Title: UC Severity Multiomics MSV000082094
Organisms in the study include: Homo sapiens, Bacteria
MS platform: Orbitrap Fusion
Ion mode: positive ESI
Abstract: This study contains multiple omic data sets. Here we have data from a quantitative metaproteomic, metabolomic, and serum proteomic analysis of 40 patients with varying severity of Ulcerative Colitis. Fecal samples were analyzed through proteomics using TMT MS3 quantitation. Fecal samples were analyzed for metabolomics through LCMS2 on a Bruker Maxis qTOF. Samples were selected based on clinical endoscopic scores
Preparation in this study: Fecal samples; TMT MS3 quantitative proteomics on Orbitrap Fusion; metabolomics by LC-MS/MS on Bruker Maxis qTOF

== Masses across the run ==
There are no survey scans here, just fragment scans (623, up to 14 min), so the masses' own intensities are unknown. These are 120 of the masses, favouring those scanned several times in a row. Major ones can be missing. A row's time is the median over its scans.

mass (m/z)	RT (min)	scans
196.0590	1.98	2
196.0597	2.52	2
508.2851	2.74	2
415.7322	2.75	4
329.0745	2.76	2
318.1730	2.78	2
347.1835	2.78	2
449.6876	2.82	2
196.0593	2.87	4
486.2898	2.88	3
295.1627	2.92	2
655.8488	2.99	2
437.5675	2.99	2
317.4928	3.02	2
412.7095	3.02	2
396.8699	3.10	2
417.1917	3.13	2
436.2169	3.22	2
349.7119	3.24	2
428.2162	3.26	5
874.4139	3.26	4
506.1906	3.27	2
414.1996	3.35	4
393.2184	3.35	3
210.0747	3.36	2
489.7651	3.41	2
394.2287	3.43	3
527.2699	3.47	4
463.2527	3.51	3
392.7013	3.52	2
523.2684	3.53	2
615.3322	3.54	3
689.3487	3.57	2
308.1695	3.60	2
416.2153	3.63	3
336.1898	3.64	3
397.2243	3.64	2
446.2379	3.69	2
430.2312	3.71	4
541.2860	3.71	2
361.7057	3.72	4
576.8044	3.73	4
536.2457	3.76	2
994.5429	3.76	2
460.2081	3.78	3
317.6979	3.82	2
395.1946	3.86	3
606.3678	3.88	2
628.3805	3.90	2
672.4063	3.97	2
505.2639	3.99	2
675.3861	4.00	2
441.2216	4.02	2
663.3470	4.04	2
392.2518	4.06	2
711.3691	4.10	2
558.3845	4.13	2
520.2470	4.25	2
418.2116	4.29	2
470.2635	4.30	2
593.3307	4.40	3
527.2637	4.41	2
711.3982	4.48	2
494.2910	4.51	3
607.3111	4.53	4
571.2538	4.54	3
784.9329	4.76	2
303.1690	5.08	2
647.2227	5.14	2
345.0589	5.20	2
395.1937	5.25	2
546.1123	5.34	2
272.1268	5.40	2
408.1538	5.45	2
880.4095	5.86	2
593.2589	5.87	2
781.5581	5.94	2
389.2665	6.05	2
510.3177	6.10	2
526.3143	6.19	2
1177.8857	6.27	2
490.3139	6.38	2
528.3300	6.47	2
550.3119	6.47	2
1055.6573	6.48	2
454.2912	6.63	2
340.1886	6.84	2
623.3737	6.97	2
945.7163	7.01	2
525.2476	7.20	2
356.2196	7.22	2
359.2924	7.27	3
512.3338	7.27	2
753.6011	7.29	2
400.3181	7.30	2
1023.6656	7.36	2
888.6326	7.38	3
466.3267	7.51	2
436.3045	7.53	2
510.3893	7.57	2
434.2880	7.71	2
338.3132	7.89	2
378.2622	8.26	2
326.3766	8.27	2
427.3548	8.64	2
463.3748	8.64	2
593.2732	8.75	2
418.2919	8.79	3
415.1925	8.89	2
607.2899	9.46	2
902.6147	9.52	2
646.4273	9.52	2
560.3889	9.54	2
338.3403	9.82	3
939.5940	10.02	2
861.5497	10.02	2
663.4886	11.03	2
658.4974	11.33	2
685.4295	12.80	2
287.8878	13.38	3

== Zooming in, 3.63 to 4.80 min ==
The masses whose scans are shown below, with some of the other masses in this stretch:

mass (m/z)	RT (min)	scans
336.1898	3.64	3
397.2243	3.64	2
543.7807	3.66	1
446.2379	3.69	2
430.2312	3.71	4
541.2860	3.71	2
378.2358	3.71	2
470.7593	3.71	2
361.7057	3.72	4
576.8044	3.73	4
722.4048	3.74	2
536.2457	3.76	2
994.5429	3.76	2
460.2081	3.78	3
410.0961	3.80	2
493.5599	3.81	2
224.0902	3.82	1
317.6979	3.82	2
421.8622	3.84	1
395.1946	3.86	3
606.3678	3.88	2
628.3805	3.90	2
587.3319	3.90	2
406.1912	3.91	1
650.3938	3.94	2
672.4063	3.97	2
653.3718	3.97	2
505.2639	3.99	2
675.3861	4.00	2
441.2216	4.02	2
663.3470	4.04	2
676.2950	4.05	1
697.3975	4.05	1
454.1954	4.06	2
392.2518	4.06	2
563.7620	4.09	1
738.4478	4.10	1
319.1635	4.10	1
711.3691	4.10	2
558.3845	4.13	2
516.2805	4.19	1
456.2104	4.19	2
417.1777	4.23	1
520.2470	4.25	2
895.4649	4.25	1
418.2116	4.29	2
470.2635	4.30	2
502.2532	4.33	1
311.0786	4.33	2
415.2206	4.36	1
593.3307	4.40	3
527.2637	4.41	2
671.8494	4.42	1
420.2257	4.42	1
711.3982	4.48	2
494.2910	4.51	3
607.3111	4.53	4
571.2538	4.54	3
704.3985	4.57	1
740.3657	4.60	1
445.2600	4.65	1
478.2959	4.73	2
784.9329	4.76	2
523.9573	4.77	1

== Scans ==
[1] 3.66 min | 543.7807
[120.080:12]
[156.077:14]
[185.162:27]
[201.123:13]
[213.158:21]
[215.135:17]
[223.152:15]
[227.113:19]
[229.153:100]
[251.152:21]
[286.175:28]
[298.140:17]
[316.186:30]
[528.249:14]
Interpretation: By mass alone: 120.080 C8H10N+.

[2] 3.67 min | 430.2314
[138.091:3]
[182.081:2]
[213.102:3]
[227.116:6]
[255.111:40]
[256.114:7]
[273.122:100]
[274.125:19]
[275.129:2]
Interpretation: C23H32N3O5+; most likely C23H31N3O5 as [M+H]+. No structure assigned.
Annotated peaks:
  m/z 273.122 C15H17N2O3+ (loss of C8H15NO2)
  m/z 255.111 C15H15N2O2+ (loss of C8H17NO3)
  m/z 227.116 C14H15N2O+

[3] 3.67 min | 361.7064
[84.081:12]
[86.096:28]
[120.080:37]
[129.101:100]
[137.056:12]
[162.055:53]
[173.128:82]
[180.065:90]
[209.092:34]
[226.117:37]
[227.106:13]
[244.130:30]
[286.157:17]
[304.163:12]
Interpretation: By mass alone: 86.096 C5H12N+.

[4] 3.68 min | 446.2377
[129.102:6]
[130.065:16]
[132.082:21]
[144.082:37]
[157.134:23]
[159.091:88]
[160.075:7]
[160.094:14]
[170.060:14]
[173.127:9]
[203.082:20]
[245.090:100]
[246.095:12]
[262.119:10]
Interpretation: C22H32N5O5+; most likely C22H31N5O5 as [M+H]+. No structure assigned.
Candidates for C22H31N5O5 [M+H]+, with the chance of each:
  0.07 CC(C)CC(NC(=O)C(C)N)C(=O)NC(Cc1c[nH]c2ccccc12)C(=O)NCC(=O)O (in silico)
  0.03 CCC(C)C(NC(=O)C(C)N)C(=O)NC(Cc1c[nH]c2ccccc12)C(=O)NCC(=O)O (in silico)
  0.90 something else
Annotated peaks:
  m/z 262.119 C13H16N3O3+ (loss of C9H16N2O2)
  m/z 203.082 C11H11N2O2+
  m/z 170.060 C11H8NO+
  m/z 160.075 C10H10NO+
  m/z 159.091 C10H11N2+
  m/z 157.134 C8H17N2O+
  m/z 130.065 C9H8N+
  m/z 129.102 C6H13N2O+

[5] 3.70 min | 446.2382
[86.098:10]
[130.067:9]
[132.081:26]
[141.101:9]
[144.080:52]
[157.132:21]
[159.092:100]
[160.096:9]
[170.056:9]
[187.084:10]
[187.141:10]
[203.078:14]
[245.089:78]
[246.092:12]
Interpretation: C22H32N5O5+; most likely C22H31N5O5 as [M+H]+. No structure assigned.
Candidates for C22H31N5O5 [M+H]+, with the chance of each:
  0.07 CC(C)CC(NC(=O)C(C)N)C(=O)NC(Cc1c[nH]c2ccccc12)C(=O)NCC(=O)O (in silico)
  0.03 CCC(C)C(NC(=O)C(C)N)C(=O)NC(Cc1c[nH]c2ccccc12)C(=O)NCC(=O)O (in silico)
  0.90 something else
Annotated peaks:
  m/z 245.089 C11H11N5O2+•
  m/z 170.056 C6H8N3O3+
  m/z 159.092 C10H11N2+
  m/z 157.132 C8H17N2O+
  m/z 144.080 C10H10N+
  m/z 141.101 C7H13N2O+
  m/z 132.081 C9H10N+

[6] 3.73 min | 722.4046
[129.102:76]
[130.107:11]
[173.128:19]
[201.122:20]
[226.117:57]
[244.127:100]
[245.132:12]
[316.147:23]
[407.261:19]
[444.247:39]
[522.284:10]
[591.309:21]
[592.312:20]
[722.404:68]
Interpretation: C34H56N7O10+; most likely C34H55N7O10 as [M+H]+. No structure assigned.
Annotated peaks:
  m/z 722.404 precursor
  m/z 444.247 C24H34N3O5+
  m/z 407.261 C16H35N6O6+
  m/z 244.127 C10H18N3O4+
  m/z 226.117 C10H16N3O3+
  m/z 201.122 C9H17N2O3+
  m/z 173.128 C8H17N2O2+
  m/z 129.102 C6H13N2O+

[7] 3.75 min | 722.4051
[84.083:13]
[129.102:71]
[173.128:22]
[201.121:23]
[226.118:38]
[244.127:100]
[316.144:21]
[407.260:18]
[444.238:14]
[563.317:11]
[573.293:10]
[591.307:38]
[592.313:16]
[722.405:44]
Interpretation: C34H56N7O10+; most likely C34H55N7O10 as [M+H]+. No structure assigned.
Annotated peaks:
  m/z 722.405 precursor
  m/z 407.260 C16H35N6O6+
  m/z 244.127 C8H16N6O3+•
  m/z 226.118 C10H16N3O3+
  m/z 173.128 C8H17N2O2+
  m/z 129.102 C6H13N2O+

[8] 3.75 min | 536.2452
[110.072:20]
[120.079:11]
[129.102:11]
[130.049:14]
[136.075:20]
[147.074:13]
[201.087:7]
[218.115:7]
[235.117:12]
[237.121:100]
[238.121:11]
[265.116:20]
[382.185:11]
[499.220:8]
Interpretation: By mass alone: 130.049 C5H8NO3+, 129.102 C6H13N2O+.

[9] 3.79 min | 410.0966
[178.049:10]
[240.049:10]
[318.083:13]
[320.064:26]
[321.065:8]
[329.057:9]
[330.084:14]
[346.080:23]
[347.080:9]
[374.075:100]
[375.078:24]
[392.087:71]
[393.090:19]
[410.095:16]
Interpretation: Composition C20H16N3O7+; not identified further.
Annotated peaks:
  m/z 410.095 precursor
  m/z 392.087 C20H14N3O6+ (loss of H2O)
  m/z 374.075 C20H12N3O5+ (loss of 2 H2O)
  m/z 346.080 C19H12N3O4+ (loss of CH2O2 + H2O)
  m/z 330.084 C16H14N2O6+•
  m/z 320.064 C14H12N2O7+•
  m/z 240.049 C10H10NO6+ (loss of C10H6N2O)
  m/z 178.049 C9H8NO3+

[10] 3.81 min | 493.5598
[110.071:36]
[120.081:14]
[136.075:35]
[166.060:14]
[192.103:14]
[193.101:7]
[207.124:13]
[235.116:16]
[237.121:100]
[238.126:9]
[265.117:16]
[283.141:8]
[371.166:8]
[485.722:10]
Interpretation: By mass alone: 136.075 C8H10NO+, 120.081 C8H10N+, 110.071 C5H8N3+.

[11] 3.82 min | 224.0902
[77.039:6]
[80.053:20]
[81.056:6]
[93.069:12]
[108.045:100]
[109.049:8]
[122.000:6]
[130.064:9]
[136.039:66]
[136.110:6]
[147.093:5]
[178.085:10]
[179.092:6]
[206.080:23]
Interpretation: C11H14NO4+; most likely C11H13NO4 as [M+H]+. No structure assigned.
Candidates for C11H13NO4 [M+H]+, with the chance of each:
  0.48 5-(butanoylamino)-2-hydroxybenzoic acid, CCCC(=O)Nc1ccc(O)c(C(=O)O)c1
  0.06 2-hydroxy-5-(2-methylpropanoylamino)benzoic acid, CC(C)C(=O)Nc1ccc(O)c(C(=O)O)c1
  0.46 something else
Annotated peaks:
  m/z 206.080 C11H12NO3+ (loss of H2O)
  m/z 178.085 C10H12NO2+ (loss of CH2O2)
  m/z 136.039 C7H6NO2+ (loss of C4H8O2)
  m/z 130.064 C9H8N+ (loss of C2H6O4)
  m/z 108.045 C6H6NO+ (loss of C5H8O3)
  m/z 93.069 C7H9+ (loss of C4H5NO4)
  m/z 77.039 C6H5+ (loss of C5H9NO4)

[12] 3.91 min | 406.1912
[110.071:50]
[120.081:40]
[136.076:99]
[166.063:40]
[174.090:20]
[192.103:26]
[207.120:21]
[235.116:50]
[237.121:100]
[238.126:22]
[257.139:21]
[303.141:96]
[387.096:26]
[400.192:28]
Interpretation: By mass alone: 120.081 C8H10N+, 110.071 C5H8N3+.

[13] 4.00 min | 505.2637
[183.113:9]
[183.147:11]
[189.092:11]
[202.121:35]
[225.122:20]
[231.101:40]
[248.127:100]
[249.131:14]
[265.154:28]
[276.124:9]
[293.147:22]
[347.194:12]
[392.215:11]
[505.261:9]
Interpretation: C25H37N4O7+; most likely C25H36N4O7 as [M+H]+. No structure assigned.
Candidates for C25H36N4O7 [M+H]+, with the chance of each:
  0.11 CC(=O)NC(C)C(=O)NC1C(=O)NC(C(C)C)C(=O)NC(C(=O)O)Cc2ccc(cc2)OC1C(C)C (in silico)
  0.89 something else
Annotated peaks:
  m/z 505.261 precursor
  m/z 392.215 C20H30N3O5+ (loss of C5H7NO2)
  m/z 293.147 C15H21N2O4+
  m/z 265.154 C14H21N2O3+
  m/z 248.127 C14H18NO3+
  m/z 231.101 C14H15O3+
  m/z 225.122 C11H17N2O3+
  m/z 202.121 C11H14N4+•
  m/z 183.113 C9H15N2O2+

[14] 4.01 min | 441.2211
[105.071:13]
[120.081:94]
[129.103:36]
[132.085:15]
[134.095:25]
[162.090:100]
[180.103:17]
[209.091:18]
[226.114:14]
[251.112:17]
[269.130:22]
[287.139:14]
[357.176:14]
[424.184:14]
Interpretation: By mass alone: 134.095 C9H12N+, 129.103 C6H13N2O+, 120.081 C8H10N+.

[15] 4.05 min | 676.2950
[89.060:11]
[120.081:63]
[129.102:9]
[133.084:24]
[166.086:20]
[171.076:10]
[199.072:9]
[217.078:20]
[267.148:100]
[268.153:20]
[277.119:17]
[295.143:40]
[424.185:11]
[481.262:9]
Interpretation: C35H42N5O9+; most likely C35H41N5O9 as [M+H]+. No structure assigned.
Candidates for C35H41N5O9 [M+H]+, with the chance of each:
  0.20 NC(Cc1ccccc1)C(=O)NC(Cc1ccccc1)C(=O)NC(CCC(=O)O)C(=O)NC(CO)C(=O)NC(Cc1ccccc1)C(=O)O (in silico)
  0.80 something else
Annotated peaks:
  m/z 424.185 C23H26N3O5+
  m/z 295.143 C18H19N2O2+
  m/z 267.148 C17H19N2O+
  m/z 171.076 C7H11N2O3+
  m/z 166.086 C9H12NO2+
  m/z 129.102 C6H13N2O+
  m/z 120.081 C8H10N+

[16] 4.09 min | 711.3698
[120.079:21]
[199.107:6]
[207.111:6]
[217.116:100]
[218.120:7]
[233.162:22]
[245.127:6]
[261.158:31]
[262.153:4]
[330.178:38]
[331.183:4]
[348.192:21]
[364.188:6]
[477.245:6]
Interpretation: C36H51N6O9+; most likely C36H50N6O9 as [M+H]+. No structure assigned.
Annotated peaks:
  m/z 348.192 C18H26N3O4+
  m/z 261.158 C15H21N2O2+
  m/z 245.127 C14H17N2O2+
  m/z 199.107 C9H15N2O3+
  m/z 120.079 C8H10N+

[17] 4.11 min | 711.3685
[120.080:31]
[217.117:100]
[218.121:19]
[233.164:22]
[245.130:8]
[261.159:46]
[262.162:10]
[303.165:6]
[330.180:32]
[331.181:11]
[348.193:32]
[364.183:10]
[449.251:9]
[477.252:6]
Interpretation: C36H51N6O9+; most likely C36H50N6O9 as [M+H]+. No structure assigned.
Annotated peaks:
  m/z 477.252 C20H37N4O9+
  m/z 330.180 C18H24N3O3+
  m/z 303.165 C12H23N4O5+
  m/z 261.159 C15H21N2O2+
  m/z 233.164 C14H21N2O+
  m/z 120.080 C8H10N+

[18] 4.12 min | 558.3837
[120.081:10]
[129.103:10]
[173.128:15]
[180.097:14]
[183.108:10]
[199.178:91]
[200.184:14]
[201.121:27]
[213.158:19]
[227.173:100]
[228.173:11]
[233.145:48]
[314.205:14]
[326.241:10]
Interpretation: C27H52N5O7+; most likely C27H51N5O7 as [M+H]+. No structure assigned.
Annotated peaks:
  m/z 314.205 C15H28N3O4+
  m/z 183.108 C4H15N4O4+
  m/z 180.097 C5H14N3O4+
  m/z 173.128 C8H17N2O2+
  m/z 120.081 C8H10N+

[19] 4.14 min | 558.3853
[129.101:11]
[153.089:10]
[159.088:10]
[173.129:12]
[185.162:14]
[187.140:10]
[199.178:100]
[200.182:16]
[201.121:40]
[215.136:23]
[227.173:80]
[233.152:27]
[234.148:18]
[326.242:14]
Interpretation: C27H52N5O7+; most likely C27H51N5O7 as [M+H]+. No structure assigned.
Annotated peaks:
  m/z 326.242 C17H32N3O3+
  m/z 234.148 C14H20NO2+
  m/z 233.152 C13H19N3O+•
  m/z 159.088 C5H11N4O2+

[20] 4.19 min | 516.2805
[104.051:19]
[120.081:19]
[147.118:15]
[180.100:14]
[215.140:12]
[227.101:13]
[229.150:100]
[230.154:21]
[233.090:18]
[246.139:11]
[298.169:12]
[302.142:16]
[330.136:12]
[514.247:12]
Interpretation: By mass alone: 120.081 C8H10N+.

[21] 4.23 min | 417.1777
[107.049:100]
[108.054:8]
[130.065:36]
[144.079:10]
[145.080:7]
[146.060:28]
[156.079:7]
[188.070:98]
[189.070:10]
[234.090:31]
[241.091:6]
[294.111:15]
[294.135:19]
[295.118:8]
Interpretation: C25H25N2O4+; most likely C25H24N2O4 as [M+H]+. No structure assigned.
Annotated peaks:
  m/z 294.135 C18H18N2O2+•
  m/z 294.111 C18H16NO3+ (loss of C7H9NO)
  m/z 234.090 C16H12NO+ (loss of C9H13NO3)
  m/z 189.070 C15H9+
  m/z 188.070 C11H10NO2+
  m/z 156.079 C11H10N+
  m/z 146.060 C9H8NO+
  m/z 130.065 C9H8N+
  m/z 107.049 C7H7O+

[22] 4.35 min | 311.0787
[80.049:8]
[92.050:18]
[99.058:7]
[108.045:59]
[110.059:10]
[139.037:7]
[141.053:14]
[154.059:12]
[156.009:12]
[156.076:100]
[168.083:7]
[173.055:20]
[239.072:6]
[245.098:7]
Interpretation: [M+H]+ of C12H14N4O4S. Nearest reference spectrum Sulfadimethoxine, COc1cc(NS(=O)(=O)c2ccc(N)cc2)nc(OC)n1; the fit is partial, so an isomer is as likely. The spectrum does not separate it from Sulfadoxine (COc1ncnc(NS(=O)(=O)c2ccc(N)cc2)c1OC).
Annotated peaks:
  m/z 173.055 C6H9N2O4+ (loss of C6H6N2S)
  m/z 156.076 C6H10N3O2+ (loss of C6H5NO2S)
  m/z 156.009 C4H4N4OS+•
  m/z 141.053 C5H7N3O2+•
  m/z 108.045 C6H6NO+
  m/z 92.050 C6H6N+
  m/z 80.049 C5H6N+

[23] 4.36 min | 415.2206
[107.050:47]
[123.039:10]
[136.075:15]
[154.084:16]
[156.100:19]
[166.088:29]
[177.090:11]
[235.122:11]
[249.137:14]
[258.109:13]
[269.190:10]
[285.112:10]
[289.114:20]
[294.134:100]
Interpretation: Unknown.

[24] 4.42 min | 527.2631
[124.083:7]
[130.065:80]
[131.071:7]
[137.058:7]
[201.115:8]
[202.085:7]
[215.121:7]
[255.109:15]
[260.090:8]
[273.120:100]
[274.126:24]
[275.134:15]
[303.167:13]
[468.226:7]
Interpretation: By mass alone: 130.065 C9H8N+.

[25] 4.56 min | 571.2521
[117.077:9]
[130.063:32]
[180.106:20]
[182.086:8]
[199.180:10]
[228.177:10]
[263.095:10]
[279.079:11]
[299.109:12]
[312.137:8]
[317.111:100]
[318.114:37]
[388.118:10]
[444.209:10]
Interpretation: Best ion formula, uncertain: C32H35N4O6+. A better scan would help confirm this.
Annotated peaks:
  m/z 388.118 C23H18NO5+ (loss of C9H17N3O)
  m/z 317.111 C16H17N2O5+
  m/z 312.137 C22H18NO+
  m/z 299.109 C12H17N3O6+•
  m/z 279.079 C21H11O+
  m/z 199.180 C11H23N2O+

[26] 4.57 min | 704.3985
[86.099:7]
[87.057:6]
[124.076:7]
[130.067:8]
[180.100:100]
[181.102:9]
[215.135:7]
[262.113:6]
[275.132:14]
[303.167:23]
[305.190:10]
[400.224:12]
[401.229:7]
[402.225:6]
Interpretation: Best ion formula, uncertain: C39H54N5O7+.
Annotated peaks:
  m/z 305.190 C22H25O+
  m/z 262.113 C8H16N5O5+
  m/z 180.100 C8H12N4O+•
  m/z 124.076 C7H10NO+

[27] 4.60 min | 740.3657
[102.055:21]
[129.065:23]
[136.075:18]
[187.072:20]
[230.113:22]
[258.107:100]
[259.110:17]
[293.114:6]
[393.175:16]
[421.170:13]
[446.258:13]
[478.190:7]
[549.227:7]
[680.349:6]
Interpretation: By mass alone: 136.075 C8H10NO+, 129.065 C5H9N2O2+, 102.055 C4H8NO2+.

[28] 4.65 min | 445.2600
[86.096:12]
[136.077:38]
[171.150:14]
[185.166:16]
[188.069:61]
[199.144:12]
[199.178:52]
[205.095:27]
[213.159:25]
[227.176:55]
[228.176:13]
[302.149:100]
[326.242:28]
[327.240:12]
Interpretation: By mass alone: 86.096 C5H12N+.

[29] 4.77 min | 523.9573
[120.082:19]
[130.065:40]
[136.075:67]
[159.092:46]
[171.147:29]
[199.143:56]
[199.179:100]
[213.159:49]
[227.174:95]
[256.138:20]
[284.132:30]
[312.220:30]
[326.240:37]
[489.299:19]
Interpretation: By mass alone: 136.075 C8H10NO+, 130.065 C9H8N+.

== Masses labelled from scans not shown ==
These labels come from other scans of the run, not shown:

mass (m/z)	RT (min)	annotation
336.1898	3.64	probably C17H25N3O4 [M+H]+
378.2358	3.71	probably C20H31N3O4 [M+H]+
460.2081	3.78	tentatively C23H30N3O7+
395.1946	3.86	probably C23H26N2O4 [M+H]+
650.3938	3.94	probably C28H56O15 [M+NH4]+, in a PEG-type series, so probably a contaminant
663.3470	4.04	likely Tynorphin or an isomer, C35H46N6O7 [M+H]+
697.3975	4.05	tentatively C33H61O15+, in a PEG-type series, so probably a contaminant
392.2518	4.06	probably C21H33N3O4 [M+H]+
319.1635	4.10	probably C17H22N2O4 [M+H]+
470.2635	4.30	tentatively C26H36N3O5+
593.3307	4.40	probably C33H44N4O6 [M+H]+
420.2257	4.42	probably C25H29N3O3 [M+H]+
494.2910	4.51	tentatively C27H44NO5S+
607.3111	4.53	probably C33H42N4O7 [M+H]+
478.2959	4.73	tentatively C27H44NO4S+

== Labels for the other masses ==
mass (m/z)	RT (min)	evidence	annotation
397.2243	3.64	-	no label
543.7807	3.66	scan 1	no label
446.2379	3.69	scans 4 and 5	probably C22H31N5O5 [M+H]+
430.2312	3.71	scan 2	probably C23H31N3O5 [M+H]+
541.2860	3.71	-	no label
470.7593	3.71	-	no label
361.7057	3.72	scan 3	no label
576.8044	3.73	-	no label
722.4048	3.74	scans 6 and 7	probably C34H55N7O10 [M+H]+
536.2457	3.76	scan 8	no label
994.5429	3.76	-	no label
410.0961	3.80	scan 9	C20H16N3O7+
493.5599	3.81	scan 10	no label
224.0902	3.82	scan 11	probably C11H13NO4 [M+H]+
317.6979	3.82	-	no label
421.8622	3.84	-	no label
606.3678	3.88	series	likely an ethoxylated polymer, one of a series with steps of C2H4O
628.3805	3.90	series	likely an ethoxylated polymer, one of a series with steps of C2H4O
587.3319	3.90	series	likely an ethoxylated polymer, one of a series with steps of C2H4O
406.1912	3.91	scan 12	no label
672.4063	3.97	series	likely an ethoxylated polymer, one of a series with steps of C2H4O
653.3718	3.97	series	likely an ethoxylated polymer, one of a series with steps of C2H4O
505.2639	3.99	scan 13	probably C25H36N4O7 [M+H]+
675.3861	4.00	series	likely an ethoxylated polymer, one of a series with steps of C2H4O
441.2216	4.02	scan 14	no label
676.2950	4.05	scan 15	probably C35H41N5O9 [M+H]+
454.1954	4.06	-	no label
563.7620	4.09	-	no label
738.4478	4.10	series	likely an ethoxylated polymer, one of a series with steps of C2H4O
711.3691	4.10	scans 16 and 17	probably C36H50N6O9 [M+H]+
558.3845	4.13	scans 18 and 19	probably C27H51N5O7 [M+H]+
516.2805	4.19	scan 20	no label
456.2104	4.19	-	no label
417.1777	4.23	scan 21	probably C25H24N2O4 [M+H]+
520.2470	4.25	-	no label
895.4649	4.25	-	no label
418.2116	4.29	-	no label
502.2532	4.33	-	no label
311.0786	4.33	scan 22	tentatively Sulfadimethoxine or an isomer, C12H14N4O4S [M+H]+, often an added standard
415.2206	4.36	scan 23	no label
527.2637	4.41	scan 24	no label
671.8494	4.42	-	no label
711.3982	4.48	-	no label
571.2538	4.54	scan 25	tentatively C32H35N4O6+
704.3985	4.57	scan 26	tentatively C39H54N5O7+
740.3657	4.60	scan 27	no label
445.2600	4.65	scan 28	no label
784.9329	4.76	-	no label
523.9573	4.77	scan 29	no label